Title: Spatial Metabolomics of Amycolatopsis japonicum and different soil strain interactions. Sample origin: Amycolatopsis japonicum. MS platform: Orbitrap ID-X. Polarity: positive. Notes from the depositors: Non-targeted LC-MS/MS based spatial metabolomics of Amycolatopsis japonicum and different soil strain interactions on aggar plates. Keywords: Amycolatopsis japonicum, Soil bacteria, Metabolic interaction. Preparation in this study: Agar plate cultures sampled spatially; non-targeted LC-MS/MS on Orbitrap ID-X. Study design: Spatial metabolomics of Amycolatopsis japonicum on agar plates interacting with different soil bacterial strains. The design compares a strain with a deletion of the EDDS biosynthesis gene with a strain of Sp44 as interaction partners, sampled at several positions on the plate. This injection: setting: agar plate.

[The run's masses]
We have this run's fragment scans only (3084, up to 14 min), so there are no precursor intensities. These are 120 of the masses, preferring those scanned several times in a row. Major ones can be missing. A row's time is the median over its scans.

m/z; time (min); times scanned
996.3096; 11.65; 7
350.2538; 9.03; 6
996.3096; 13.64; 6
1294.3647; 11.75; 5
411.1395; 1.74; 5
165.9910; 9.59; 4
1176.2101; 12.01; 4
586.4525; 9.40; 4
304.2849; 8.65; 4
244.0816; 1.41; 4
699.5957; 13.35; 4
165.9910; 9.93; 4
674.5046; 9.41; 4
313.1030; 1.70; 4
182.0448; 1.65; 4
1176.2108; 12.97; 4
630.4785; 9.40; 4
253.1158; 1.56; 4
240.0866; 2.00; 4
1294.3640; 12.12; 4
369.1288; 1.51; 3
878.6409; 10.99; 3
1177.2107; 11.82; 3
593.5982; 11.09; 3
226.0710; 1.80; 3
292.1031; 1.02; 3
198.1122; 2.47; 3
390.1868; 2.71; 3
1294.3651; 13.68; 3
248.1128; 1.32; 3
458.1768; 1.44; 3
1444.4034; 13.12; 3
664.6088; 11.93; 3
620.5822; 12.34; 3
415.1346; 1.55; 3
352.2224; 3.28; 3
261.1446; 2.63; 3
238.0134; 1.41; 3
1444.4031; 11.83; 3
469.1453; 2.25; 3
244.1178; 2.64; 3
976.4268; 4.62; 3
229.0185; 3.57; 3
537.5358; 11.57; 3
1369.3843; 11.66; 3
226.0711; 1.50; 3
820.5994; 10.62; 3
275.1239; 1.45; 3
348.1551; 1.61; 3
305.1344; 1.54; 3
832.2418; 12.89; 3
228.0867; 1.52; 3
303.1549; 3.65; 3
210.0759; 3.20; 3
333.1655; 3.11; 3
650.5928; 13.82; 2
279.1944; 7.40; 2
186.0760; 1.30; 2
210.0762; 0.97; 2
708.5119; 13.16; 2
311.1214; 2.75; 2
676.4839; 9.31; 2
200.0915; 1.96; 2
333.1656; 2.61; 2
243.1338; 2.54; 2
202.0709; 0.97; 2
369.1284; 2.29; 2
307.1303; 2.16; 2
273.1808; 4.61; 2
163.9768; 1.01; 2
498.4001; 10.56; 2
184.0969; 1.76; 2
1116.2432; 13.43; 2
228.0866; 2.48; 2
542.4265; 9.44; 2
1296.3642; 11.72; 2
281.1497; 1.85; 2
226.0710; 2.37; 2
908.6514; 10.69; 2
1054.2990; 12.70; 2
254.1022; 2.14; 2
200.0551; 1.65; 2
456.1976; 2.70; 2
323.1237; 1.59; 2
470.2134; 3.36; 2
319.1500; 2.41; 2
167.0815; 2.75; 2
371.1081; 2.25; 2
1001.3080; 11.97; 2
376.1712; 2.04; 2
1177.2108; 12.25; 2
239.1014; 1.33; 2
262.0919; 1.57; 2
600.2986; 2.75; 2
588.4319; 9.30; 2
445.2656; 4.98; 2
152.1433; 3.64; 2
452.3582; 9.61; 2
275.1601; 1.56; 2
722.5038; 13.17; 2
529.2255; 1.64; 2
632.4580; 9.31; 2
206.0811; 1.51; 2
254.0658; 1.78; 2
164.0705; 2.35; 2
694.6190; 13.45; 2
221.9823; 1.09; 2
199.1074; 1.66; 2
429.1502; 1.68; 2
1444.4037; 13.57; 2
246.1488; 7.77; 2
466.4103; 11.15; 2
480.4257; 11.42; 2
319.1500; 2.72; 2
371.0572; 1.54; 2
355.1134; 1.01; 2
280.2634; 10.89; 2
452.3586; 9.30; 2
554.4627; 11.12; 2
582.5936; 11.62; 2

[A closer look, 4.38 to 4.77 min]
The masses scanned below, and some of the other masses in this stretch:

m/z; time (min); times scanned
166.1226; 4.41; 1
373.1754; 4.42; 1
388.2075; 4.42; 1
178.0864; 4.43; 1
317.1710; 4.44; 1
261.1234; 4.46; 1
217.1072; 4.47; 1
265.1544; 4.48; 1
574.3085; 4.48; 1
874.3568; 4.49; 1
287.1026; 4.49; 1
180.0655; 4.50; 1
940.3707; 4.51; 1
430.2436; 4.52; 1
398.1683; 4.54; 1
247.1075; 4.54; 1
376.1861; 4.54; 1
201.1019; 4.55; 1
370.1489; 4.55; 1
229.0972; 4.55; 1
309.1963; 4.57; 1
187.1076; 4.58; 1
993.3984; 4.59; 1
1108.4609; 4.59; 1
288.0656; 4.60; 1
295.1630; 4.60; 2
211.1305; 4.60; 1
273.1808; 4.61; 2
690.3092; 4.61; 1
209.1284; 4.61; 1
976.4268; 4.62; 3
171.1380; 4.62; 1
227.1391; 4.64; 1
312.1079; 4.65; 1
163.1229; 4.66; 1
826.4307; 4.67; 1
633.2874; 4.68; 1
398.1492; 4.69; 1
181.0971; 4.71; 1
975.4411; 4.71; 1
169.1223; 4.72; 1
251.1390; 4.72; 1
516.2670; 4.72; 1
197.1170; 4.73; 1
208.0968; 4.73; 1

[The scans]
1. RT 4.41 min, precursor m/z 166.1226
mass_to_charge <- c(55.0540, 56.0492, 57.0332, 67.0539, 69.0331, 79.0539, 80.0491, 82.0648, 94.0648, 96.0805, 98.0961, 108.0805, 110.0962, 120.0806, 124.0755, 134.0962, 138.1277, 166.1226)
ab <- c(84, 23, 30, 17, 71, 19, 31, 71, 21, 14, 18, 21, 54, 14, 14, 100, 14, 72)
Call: Composition C10H16NO+; not identified further. (p = 0.97).
Peak formulas, by exact mass: 166.1226 = C10H16NO+ precursor; 138.1277 = C9H16N+ (CO lost); 134.0962 = C9H12N+ (CH4O lost); 124.0755 = C7H10NO+ (C3H6 lost); 120.0806 = C8H10N+ (C2H6O lost); 110.0962 = C7H12N+ (C3H4O lost); 108.0805 = C7H10N+ (C3H6O lost); 98.0961 = C6H12N+ (C4H4O lost); 96.0805 = C6H10N+ (C4H6O lost); 94.0648 = C6H8N+ (C4H8O lost); 82.0648 = C5H8N+ (C5H8O lost); 80.0491 = C5H6N+ (C5H10O lost); 79.0539 = C6H7+ (C4H9NO lost); 69.0331 = C4H5O+ (C6H11N lost); 67.0539 = C5H7+ (C5H9NO lost); 57.0332 = C3H5O+; 56.0492 = C3H6N+; 55.0540 = C4H7+

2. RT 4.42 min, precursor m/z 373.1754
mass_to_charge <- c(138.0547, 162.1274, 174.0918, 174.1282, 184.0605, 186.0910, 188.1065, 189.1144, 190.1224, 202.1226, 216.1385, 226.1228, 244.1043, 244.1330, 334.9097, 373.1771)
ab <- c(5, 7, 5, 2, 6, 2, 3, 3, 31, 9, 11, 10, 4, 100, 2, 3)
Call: Ion C20H25N2O5+, likely [M+H]+ of C20H24N2O5; structure open. (p = 0.72).
Peak formulas, by exact mass: 373.1771 = C20H25N2O5+ precursor; 244.1330 = C15H18NO2+; 226.1228 = C15H16NO+; 216.1385 = C14H18NO+; 202.1226 = C13H16NO+; 190.1224 = C12H16NO+; 184.0605 = C8H10NO4+; 174.0918 = C11H12NO+; 162.1274 = C11H16N+; 138.0547 = C7H8NO2+

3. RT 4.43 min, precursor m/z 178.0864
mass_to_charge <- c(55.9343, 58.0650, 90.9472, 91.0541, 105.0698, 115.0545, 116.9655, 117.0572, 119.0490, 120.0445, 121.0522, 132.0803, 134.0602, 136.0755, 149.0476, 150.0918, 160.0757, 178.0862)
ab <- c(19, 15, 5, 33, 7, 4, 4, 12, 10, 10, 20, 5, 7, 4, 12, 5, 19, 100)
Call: Composition C10H12NO2+; not identified further. (p = 0.99).
Peak formulas, by exact mass: 178.0862 = C10H12NO2+ precursor; 160.0757 = C10H10NO+ (H2O lost); 150.0918 = C9H12NO+ (CO lost); 149.0476 = C8H7NO2+•; 136.0755 = C8H10NO+ (C2H2O lost); 134.0602 = C8H8NO+ (C2H4O lost); 132.0803 = C9H10N+ (CH2O2 lost); 121.0522 = C7H7NO+•; 120.0445 = C7H6NO+ (C3H6O lost); 119.0490 = C8H7O+ (C2H5NO lost); 117.0572 = C8H7N+•; 115.0545 = C9H7+ (CH5NO2 lost); 105.0698 = C8H9+ (C2H3NO2 lost); 91.0541 = C7H7+ (C3H5NO2 lost); 58.0650 = C3H8N+

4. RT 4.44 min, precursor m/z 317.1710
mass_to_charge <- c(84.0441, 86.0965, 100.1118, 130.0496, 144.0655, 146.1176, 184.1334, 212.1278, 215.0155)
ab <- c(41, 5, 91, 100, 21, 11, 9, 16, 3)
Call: Ion C14H25N2O6+, likely [M+H]+ of C14H24N2O6; structure open. (p = 0.99). Likely class: Carboxylic acids and derivatives.
Peak formulas, by exact mass: 212.1278 = C11H18NO3+; 184.1334 = C10H18NO2+; 146.1176 = C7H16NO2+; 144.0655 = C6H10NO3+; 130.0496 = C5H8NO3+; 100.1118 = C6H14N+; 86.0965 = C5H12N+; 84.0441 = C4H6NO+
Chance of each structure for C14H24N2O6 [M+H]+: CCCCCC(NC(=O)CCC(NC(C)=O)C(=O)O)C(=O)O (in silico) 10%; not listed 90%

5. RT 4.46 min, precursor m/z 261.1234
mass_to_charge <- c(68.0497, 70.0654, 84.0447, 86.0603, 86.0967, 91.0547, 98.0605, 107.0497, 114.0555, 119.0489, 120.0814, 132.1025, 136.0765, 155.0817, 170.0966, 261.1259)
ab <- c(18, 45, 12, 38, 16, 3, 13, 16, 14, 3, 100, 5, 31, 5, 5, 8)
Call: Ion C14H17N2O3+, likely [M+H]+ of C14H16N2O3; structure open. (p = 0.94). Likely class: Carboxylic acids and derivatives.
Peak formulas, by exact mass: 261.1259 = C14H17N2O3+ precursor; 170.0966 = C12H12N+ (C2H5NO3 lost); 155.0817 = C7H11N2O2+; 136.0765 = C8H10NO+; 120.0814 = C8H10N+; 114.0555 = C5H8NO2+; 107.0497 = C7H7O+; 98.0605 = C5H8NO+; 86.0967 = C5H12N+; 86.0603 = C4H8NO+; 84.0447 = C4H6NO+; 70.0654 = C4H8N+; 68.0497 = C4H6N+

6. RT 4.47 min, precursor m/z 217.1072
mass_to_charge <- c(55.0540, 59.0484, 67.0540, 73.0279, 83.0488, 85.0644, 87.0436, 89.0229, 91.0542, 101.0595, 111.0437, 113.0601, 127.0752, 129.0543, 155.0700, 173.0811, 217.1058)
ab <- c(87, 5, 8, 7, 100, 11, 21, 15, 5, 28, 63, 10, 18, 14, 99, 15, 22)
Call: Ion C10H17O5+, likely [M+H]+ of C10H16O5; structure open. (p = 0.88).
Peak formulas, by exact mass: 217.1058 = C10H17O5+ precursor; 173.0811 = C8H13O4+ (C2H4O lost); 155.0700 = C8H11O3+ (C2H6O2 lost); 129.0543 = C6H9O3+ (C4H8O2 lost); 127.0752 = C7H11O2+ (C3H6O3 lost); 113.0601 = C6H9O2+; 111.0437 = C6H7O2+; 101.0595 = C5H9O2+; 91.0542 = C7H7+; 89.0229 = C3H5O3+; 87.0436 = C4H7O2+; 85.0644 = C5H9O+; 83.0488 = C5H7O+; 73.0279 = C3H5O2+; 67.0540 = C5H7+; 59.0484 = C3H7O+; 55.0540 = C4H7+

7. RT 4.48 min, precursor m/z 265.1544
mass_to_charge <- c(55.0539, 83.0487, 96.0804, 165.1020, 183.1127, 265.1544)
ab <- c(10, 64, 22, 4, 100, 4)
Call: Ion formula probably C14H21N2O3+. (p = 0.61).
Peak formulas, by exact mass: 265.1544 = C14H21N2O3+ precursor; 183.1127 = C9H15N2O2+ (C5H6O lost); 96.0804 = C6H10N+; 83.0487 = C5H7O+; 55.0539 = C4H7+
Chance of each structure for C14H20N2O3 [M+H]+: Bohemamine B, CC(C)=CC(=O)NC1=CC(=O)C2(C)CC(O)C(C)N12 15%; bohemamine C, CC(C)=CC(=O)NC1=CC(=O)C2(C)C(O)CC(C)N12 8%; not listed 77%

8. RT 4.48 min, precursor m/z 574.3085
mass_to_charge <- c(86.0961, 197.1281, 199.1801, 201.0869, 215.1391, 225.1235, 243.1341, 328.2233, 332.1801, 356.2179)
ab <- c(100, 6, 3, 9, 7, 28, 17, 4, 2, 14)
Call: Low-mass fragments fit 86.0961 C5H12N+.

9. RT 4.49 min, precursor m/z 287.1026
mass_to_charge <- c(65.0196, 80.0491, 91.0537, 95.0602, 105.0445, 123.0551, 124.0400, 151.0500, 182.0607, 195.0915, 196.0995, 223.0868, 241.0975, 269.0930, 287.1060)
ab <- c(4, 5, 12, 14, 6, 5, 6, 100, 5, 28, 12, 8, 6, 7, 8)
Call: Ion C15H15N2O4+, likely [M+H]+ of C15H14N2O4; structure open. (p = 0.99).
Peak formulas, by exact mass: 241.0975 = C14H13N2O2+ (CH2O2 lost); 223.0868 = C14H11N2O+ (CH2O2 + H2O lost); 196.0995 = C13H12N2+•; 195.0915 = C13H11N2+ (C2H4O4 lost); 182.0607 = C12H8NO+; 151.0500 = C7H7N2O2+; 124.0400 = C6H6NO2+; 123.0551 = C6H7N2O+; 105.0445 = C6H5N2+; 95.0602 = C5H7N2+; 91.0537 = C7H7+; 80.0491 = C5H6N+

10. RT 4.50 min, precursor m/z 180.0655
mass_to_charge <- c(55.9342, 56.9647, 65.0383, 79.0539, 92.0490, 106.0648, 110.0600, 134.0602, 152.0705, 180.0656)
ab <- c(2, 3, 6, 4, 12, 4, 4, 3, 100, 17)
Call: Ion C9H10NO3+, likely [M+H]+ of C9H9NO3; structure open. (p = 0.98).
Peak formulas, by exact mass: 180.0656 = C9H10NO3+ precursor; 152.0705 = C8H10NO2+ (CO lost); 106.0648 = C7H8N+ (C2H2O3 lost); 92.0490 = C6H6N+ (C3H4O3 lost); 65.0383 = C5H5+
Chance of each structure for C9H9NO3 [M+H]+: 5-acetyl-4-methylpyridine-2-carboxylic acid, CC(=O)c1cnc(C(=O)O)cc1C 11%; not listed 89%

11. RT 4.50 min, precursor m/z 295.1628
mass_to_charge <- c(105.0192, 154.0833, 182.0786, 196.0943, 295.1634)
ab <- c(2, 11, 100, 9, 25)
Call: Ion C13H24N2NaO4+, likely [M+Na]+ of C13H24N2O4; structure open. (p = 0.97). Likely class: Carboxylic acids and derivatives.
Peak formulas, by exact mass: 295.1634 = C13H24N2NaO4+ precursor; 196.0943 = C8H15NNaO3+ (C5H9NO lost); 182.0786 = C7H13NNaO3+; 154.0833 = C6H13NNaO2+

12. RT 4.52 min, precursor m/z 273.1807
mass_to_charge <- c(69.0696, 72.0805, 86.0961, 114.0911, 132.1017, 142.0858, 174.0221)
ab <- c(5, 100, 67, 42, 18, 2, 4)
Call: Comes out with scan 11, and together they fit one molecule, C13H24N2O4, as [M+Na]+ there and [M+H]+ here. The ion is then C13H25N2O4+.
Peak formulas, by exact mass: 132.1017 = C6H14NO2+; 114.0911 = C6H12NO+; 86.0961 = C5H12N+; 72.0805 = C4H10N+; 69.0696 = C5H9+

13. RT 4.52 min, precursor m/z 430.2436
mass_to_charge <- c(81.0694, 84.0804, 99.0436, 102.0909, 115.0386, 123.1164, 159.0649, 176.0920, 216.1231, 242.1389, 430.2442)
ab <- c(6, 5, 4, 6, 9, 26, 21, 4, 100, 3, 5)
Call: Composition C21H36NO8+; not identified further. (p = 0.99). Likely class: Carboxylic acids and derivatives.
Peak formulas, by exact mass: 430.2442 = C21H36NO8+ precursor; 216.1231 = C10H18NO4+; 159.0649 = C7H11O4+; 123.1164 = C9H15+; 115.0386 = C5H7O3+; 102.0909 = C5H12NO+; 99.0436 = C5H7O2+; 84.0804 = C5H10N+; 81.0694 = C6H9+

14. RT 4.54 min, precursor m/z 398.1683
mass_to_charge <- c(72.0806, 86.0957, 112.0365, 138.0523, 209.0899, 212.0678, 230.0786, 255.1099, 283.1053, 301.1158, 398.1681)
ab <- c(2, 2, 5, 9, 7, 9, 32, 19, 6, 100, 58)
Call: Ion C19H25N3NaO5+, likely [M+Na]+ of C19H25N3O5; structure open. (p = 1.00).
Peak formulas, by exact mass: 398.1681 = C19H25N3NaO5+ precursor; 301.1158 = C14H18N2NaO4+ (C5H7NO lost); 283.1053 = C14H16N2NaO3+; 255.1099 = C13H16N2NaO2+; 230.0786 = C11H13NNaO3+; 212.0678 = C11H11NNaO2+; 209.0899 = C8H14N2NaO3+; 138.0523 = C5H9NNaO2+; 112.0365 = C3H7NNaO2+
Chance of each structure for C19H25N3O5 [M+Na]+: CC(=O)NC(Cc1ccccc1)C(=O)NC(C)C(=O)N1CCCC1C(=O)O (in silico) 18%; not listed 82%

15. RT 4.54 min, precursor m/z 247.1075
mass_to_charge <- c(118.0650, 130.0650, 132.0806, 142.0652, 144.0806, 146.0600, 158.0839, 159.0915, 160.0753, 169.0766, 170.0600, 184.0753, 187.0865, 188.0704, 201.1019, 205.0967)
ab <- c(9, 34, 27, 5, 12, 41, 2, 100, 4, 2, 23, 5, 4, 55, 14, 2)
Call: Level 2: N-Acetyltryptophan | C13H14N2O3 | [M+H]+ | CC(=O)NC(Cc1c[nH]c2ccccc12)C(=O)O. Class: Organic acids and derivatives / Carboxylic acids and derivatives.
Peak formulas, by exact mass: 201.1019 = C12H13N2O+ (CH2O2 lost); 188.0704 = C11H10NO2+ (C2H5NO lost); 187.0865 = C11H11N2O+ (C2H4O2 lost); 184.0753 = C12H10NO+ (CH5NO2 lost); 170.0600 = C11H8NO+ (C2H7NO2 lost); 169.0766 = C11H9N2+ (C2H6O3 lost); 160.0753 = C10H10NO+ (C3H5NO2 lost); 159.0915 = C10H11N2+ tryptophan immonium; 146.0600 = C9H8NO+; 144.0806 = C10H10N+; 142.0652 = C10H8N+; 132.0806 = C9H10N+; 130.0650 = C9H8N+ indolylmethyl (quinolinium); 118.0650 = C8H8N+

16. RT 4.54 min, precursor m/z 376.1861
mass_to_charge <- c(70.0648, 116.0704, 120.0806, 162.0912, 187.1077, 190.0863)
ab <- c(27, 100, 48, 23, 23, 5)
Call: Appears at about the same time as scan 14, and together they fit one molecule, C19H25N3O5, as [M+Na]+ there and [M+H]+ here. So this ion is probably C19H26N3O5+.
Peak formulas, by exact mass: 190.0863 = C11H12NO2+; 187.1077 = C8H15N2O3+; 162.0912 = C10H12NO+; 120.0806 = C8H10N+; 116.0704 = C5H10NO2+; 70.0648 = C4H8N+
Chance of each structure for C19H25N3O5 [M+H]+: CC(=O)NC(Cc1ccccc1)C(=O)NC(C)C(=O)N1CCCC1C(=O)O (in silico) 14%; not listed 86%

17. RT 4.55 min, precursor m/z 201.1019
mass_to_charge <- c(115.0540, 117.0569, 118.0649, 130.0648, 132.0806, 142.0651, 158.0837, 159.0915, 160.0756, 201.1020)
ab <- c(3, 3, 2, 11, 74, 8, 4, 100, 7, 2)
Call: Composition C12H13N2O+; not identified further. (p = 0.99).
Peak formulas, by exact mass: 201.1020 = C12H13N2O+ precursor; 160.0756 = C10H10NO+ (C2H3N lost); 159.0915 = C10H11N2+ (C2H2O lost); 142.0651 = C10H8N+ (C2H5NO lost); 132.0806 = C9H10N+ (C3H3NO lost); 130.0648 = C9H8N+ (C3H5NO lost)

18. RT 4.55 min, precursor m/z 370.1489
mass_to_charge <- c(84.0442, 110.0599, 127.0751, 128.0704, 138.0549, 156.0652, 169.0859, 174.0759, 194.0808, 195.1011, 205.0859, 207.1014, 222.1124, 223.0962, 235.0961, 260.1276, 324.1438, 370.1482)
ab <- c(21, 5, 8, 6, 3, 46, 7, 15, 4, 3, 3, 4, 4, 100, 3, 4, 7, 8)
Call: Ion C17H24NO8+, likely [M+H]+ of C17H23NO8; structure open. (p = 0.91). Likely class: Carboxylic acids and derivatives.
Peak formulas, by exact mass: 370.1482 = C17H24NO8+ precursor; 324.1438 = C16H22NO6+ (CH2O2 lost); 223.0962 = C12H15O4+; 222.1124 = C12H16NO3+; 207.1014 = C12H15O3+; 174.0759 = C7H12NO4+; 169.0859 = C9H13O3+; 156.0652 = C7H10NO3+; 128.0704 = C6H10NO2+; 127.0751 = C7H11O2+; 110.0599 = C6H8NO+; 84.0442 = C4H6NO+

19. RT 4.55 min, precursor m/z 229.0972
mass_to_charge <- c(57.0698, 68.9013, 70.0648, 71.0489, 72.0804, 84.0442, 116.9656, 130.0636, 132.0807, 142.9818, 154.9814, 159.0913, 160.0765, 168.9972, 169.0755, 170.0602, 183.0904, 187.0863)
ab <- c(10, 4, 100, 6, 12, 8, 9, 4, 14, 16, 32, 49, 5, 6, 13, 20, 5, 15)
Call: Composition C13H13N2O2+; not identified further. (p = 1.00). Likely class: Carboxylic acids and derivatives.
Peak formulas, by exact mass: 187.0863 = C11H11N2O+ (C2H2O lost); 183.0904 = C12H11N2+ (CH2O2 lost); 170.0602 = C11H8NO+ (C2H5NO lost); 169.0755 = C11H9N2+ (C2H4O2 lost); 159.0913 = C10H11N2+ (C3H2O2 lost); 132.0807 = C9H10N+ (C4H3NO2 lost); 84.0442 = C4H6NO+; 71.0489 = C4H7O+; 70.0648 = C4H8N+

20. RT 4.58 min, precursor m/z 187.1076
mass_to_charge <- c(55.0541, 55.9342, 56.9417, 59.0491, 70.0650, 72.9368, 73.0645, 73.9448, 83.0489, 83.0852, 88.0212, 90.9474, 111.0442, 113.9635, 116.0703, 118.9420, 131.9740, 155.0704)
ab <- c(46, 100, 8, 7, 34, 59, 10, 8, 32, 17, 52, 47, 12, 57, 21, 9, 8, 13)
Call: Ion formula probably C8H15N2O3+. This spectrum alone may not be enough to confirm it. Much of the strong signal is not assigned to this ion.

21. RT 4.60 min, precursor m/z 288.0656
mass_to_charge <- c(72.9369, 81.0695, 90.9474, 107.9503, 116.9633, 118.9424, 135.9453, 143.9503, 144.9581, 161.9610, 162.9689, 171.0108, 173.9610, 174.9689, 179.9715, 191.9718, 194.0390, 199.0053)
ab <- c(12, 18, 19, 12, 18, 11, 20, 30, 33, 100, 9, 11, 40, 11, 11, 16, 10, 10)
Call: Low-mass fragments fit 81.0695 C6H9+.

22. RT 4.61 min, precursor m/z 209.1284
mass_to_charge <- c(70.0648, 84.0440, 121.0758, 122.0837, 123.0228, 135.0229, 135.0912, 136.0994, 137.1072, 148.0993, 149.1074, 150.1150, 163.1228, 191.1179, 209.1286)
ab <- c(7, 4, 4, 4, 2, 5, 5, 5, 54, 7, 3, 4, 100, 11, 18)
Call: Composition C11H17N2O2+; not identified further. (p = 1.00).
Peak formulas, by exact mass: 209.1286 = C11H17N2O2+ precursor; 191.1179 = C11H15N2O+ (H2O lost); 163.1228 = C10H15N2+ (CH2O2 lost); 137.1072 = C8H13N2+ (C3H4O2 lost); 135.0912 = C8H11N2+ (C3H6O2 lost); 84.0440 = C4H6NO+; 70.0648 = C4H8N+

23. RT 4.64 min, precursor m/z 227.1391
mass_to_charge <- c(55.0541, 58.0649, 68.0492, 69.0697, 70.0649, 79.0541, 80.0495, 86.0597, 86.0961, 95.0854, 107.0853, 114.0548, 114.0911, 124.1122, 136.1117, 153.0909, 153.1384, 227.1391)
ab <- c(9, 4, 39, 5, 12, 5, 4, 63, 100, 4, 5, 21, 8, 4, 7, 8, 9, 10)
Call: [M+H]+ of C11H18N2O3. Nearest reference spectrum cyclo(L-Leu-L-4-Hyp), CC(C)CC1NC(=O)C2CC(O)CN2C1=O; the fit is partial, so an isomer is as likely. Compound class: Organic acids and derivatives / Carboxylic acids and derivatives.
Peak formulas, by exact mass: 227.1391 = C11H19N2O3+ precursor; 153.1384 = C9H17N2+ (C2H2O3 lost); 136.1117 = C9H14N+ (C2H5NO3 lost); 124.1122 = C8H14N+; 114.0911 = C6H12NO+; 114.0548 = C5H8NO2+; 107.0853 = C8H11+; 86.0961 = C5H12N+; 86.0597 = C4H8NO+; 80.0495 = C5H6N+; 70.0649 = C4H8N+; 69.0697 = C5H9+; 68.0492 = C4H6N+; 58.0649 = C3H8N+

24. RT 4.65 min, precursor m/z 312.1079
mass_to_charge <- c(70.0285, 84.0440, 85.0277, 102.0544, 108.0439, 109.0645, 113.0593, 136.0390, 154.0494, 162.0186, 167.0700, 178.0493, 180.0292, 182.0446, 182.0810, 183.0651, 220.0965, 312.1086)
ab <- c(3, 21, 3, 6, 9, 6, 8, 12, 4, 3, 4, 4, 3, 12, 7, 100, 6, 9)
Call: Ion C14H18NO7+, likely [M+H]+ of C14H17NO7; structure open. (p = 0.91). Likely class: Carboxylic acids and derivatives.
Peak formulas, by exact mass: 312.1086 = C14H18NO7+ precursor; 220.0965 = C12H14NO3+ (C2H4O4 lost); 183.0651 = C9H11O4+; 182.0810 = C9H12NO3+; 182.0446 = C8H8NO4+; 178.0493 = C9H8NO3+; 167.0700 = C9H11O3+; 154.0494 = C7H8NO3+; 136.0390 = C7H6NO2+; 113.0593 = C6H9O2+; 109.0645 = C7H9O+; 108.0439 = C6H6NO+; 102.0544 = C4H8NO2+; 84.0440 = C4H6NO+

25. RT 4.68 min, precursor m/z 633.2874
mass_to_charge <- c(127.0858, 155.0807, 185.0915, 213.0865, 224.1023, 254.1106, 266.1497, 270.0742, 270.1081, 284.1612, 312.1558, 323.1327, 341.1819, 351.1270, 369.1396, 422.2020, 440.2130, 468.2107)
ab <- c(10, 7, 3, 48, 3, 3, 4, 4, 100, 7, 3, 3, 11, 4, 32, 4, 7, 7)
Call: Ion C29H41N6O10+, likely [M+H]+ of C29H40N6O10; structure open. (p = 0.96).
Peak formulas, by exact mass: 440.2130 = C19H30N5O7+; 369.1396 = C15H21N4O7+; 341.1819 = C15H25N4O5+; 270.1081 = C11H16N3O5+; 266.1497 = C13H20N3O3+; 213.0865 = C9H13N2O4+; 155.0807 = C7H11N2O2+; 127.0858 = C6H11N2O+
Chance of each structure for C29H40N6O10 [M+H]+: CC(=O)NCC(=O)NCC(=O)N1CCCC1C(=O)NC(CC(=O)O)C(=O)NC(C(=O)NC(Cc1ccccc1)C(=O)O)C(C)C (in silico) 10%; not listed 90%

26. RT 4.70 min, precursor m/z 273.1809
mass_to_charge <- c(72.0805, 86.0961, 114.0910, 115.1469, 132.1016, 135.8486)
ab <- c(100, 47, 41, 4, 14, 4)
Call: Elutes with scan 11, and the two masses fit one molecule, C13H24N2O4, as [M+Na]+ there and [M+H]+ here. So this ion is probably C13H25N2O4+.
Peak formulas, by exact mass: 132.1016 = C6H14NO2+; 114.0910 = C6H12NO+; 86.0961 = C5H12N+; 72.0805 = C4H10N+

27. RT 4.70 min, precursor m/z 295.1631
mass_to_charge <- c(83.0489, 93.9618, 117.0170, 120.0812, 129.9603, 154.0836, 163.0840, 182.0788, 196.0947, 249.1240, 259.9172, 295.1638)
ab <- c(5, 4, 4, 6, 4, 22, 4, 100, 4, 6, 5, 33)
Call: Ion C13H24N2NaO4+, likely [M+Na]+ of C13H24N2O4; structure open. (p = 0.95). Likely class: Carboxylic acids and derivatives.
Peak formulas, by exact mass: 295.1638 = C13H24N2NaO4+ precursor; 182.0788 = C7H13NNaO3+; 163.0840 = C7H12N2NaO+; 154.0836 = C6H13NNaO2+; 120.0812 = C8H10N+; 83.0489 = C5H7O+

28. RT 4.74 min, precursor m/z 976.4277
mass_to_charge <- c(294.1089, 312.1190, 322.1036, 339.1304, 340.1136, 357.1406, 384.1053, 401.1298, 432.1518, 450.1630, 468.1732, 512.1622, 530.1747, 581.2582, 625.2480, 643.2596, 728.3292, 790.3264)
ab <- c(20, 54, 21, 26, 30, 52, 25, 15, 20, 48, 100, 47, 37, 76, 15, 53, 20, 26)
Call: Not annotated.

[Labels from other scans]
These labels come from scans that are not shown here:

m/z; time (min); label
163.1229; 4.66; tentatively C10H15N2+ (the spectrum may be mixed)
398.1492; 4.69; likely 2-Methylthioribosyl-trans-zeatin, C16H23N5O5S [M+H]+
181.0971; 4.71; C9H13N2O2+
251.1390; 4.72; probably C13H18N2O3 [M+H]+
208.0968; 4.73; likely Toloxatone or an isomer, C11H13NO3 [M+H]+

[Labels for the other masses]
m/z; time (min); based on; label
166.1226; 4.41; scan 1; C10H16NO+
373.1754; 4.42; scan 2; probably C20H24N2O5 [M+H]+
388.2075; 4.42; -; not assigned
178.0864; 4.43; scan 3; C10H12NO2+
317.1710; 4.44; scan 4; probably C14H24N2O6 [M+H]+
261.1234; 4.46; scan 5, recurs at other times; probably C14H16N2O3 [M+H]+ (perhaps background, or a peak's tail)
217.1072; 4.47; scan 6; probably C10H16O5 [M+H]+
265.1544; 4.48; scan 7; tentatively C14H21N2O3+
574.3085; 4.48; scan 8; not assigned
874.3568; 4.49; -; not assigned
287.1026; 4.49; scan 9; probably C15H14N2O4 [M+H]+
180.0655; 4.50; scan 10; probably C9H9NO3 [M+H]+
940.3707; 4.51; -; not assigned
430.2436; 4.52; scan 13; C21H36NO8+
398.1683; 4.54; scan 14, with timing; probably [M+Na]+ of the molecule that gives 376.1861 (C19H25N3O5)
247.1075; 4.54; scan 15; putatively N-Acetyltryptophan, C13H14N2O3 [M+H]+
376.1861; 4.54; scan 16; probably C19H25N3O5 [M+H]+
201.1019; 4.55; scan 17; C12H13N2O+
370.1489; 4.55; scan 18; probably C17H23NO8 [M+H]+
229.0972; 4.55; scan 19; C13H13N2O2+
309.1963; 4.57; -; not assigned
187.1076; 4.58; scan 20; tentatively C8H15N2O3+ (the spectrum may be mixed)
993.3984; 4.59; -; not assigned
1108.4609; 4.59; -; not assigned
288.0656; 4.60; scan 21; not assigned
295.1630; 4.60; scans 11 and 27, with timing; probably [M+Na]+ of the molecule that gives 273.1808 (C13H24N2O4)
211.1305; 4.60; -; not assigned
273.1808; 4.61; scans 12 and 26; probably C13H24N2O4 [M+H]+
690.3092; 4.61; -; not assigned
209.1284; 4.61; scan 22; C11H17N2O2+
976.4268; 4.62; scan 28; not assigned
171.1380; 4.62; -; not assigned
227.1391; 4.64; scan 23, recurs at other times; tentatively cyclo(L-Leu-L-4-Hyp) or an isomer, C11H18N2O3 [M+H]+ (perhaps background, or a peak's tail)
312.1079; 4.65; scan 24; probably C14H17NO7 [M+H]+
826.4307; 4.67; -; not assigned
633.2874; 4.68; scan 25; probably C29H40N6O10 [M+H]+
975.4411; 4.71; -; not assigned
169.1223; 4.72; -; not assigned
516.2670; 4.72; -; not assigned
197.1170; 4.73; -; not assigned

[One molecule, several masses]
- At 4.54 min, 2 masses probably come from one molecule, C19H25N3O5: 376.1861 [M+H]+ and 398.1683 [M+Na]+.
- At 4.61 min, 2 masses probably come from one molecule, C13H24N2O4: 273.1808 [M+H]+ and 295.1630 [M+Na]+.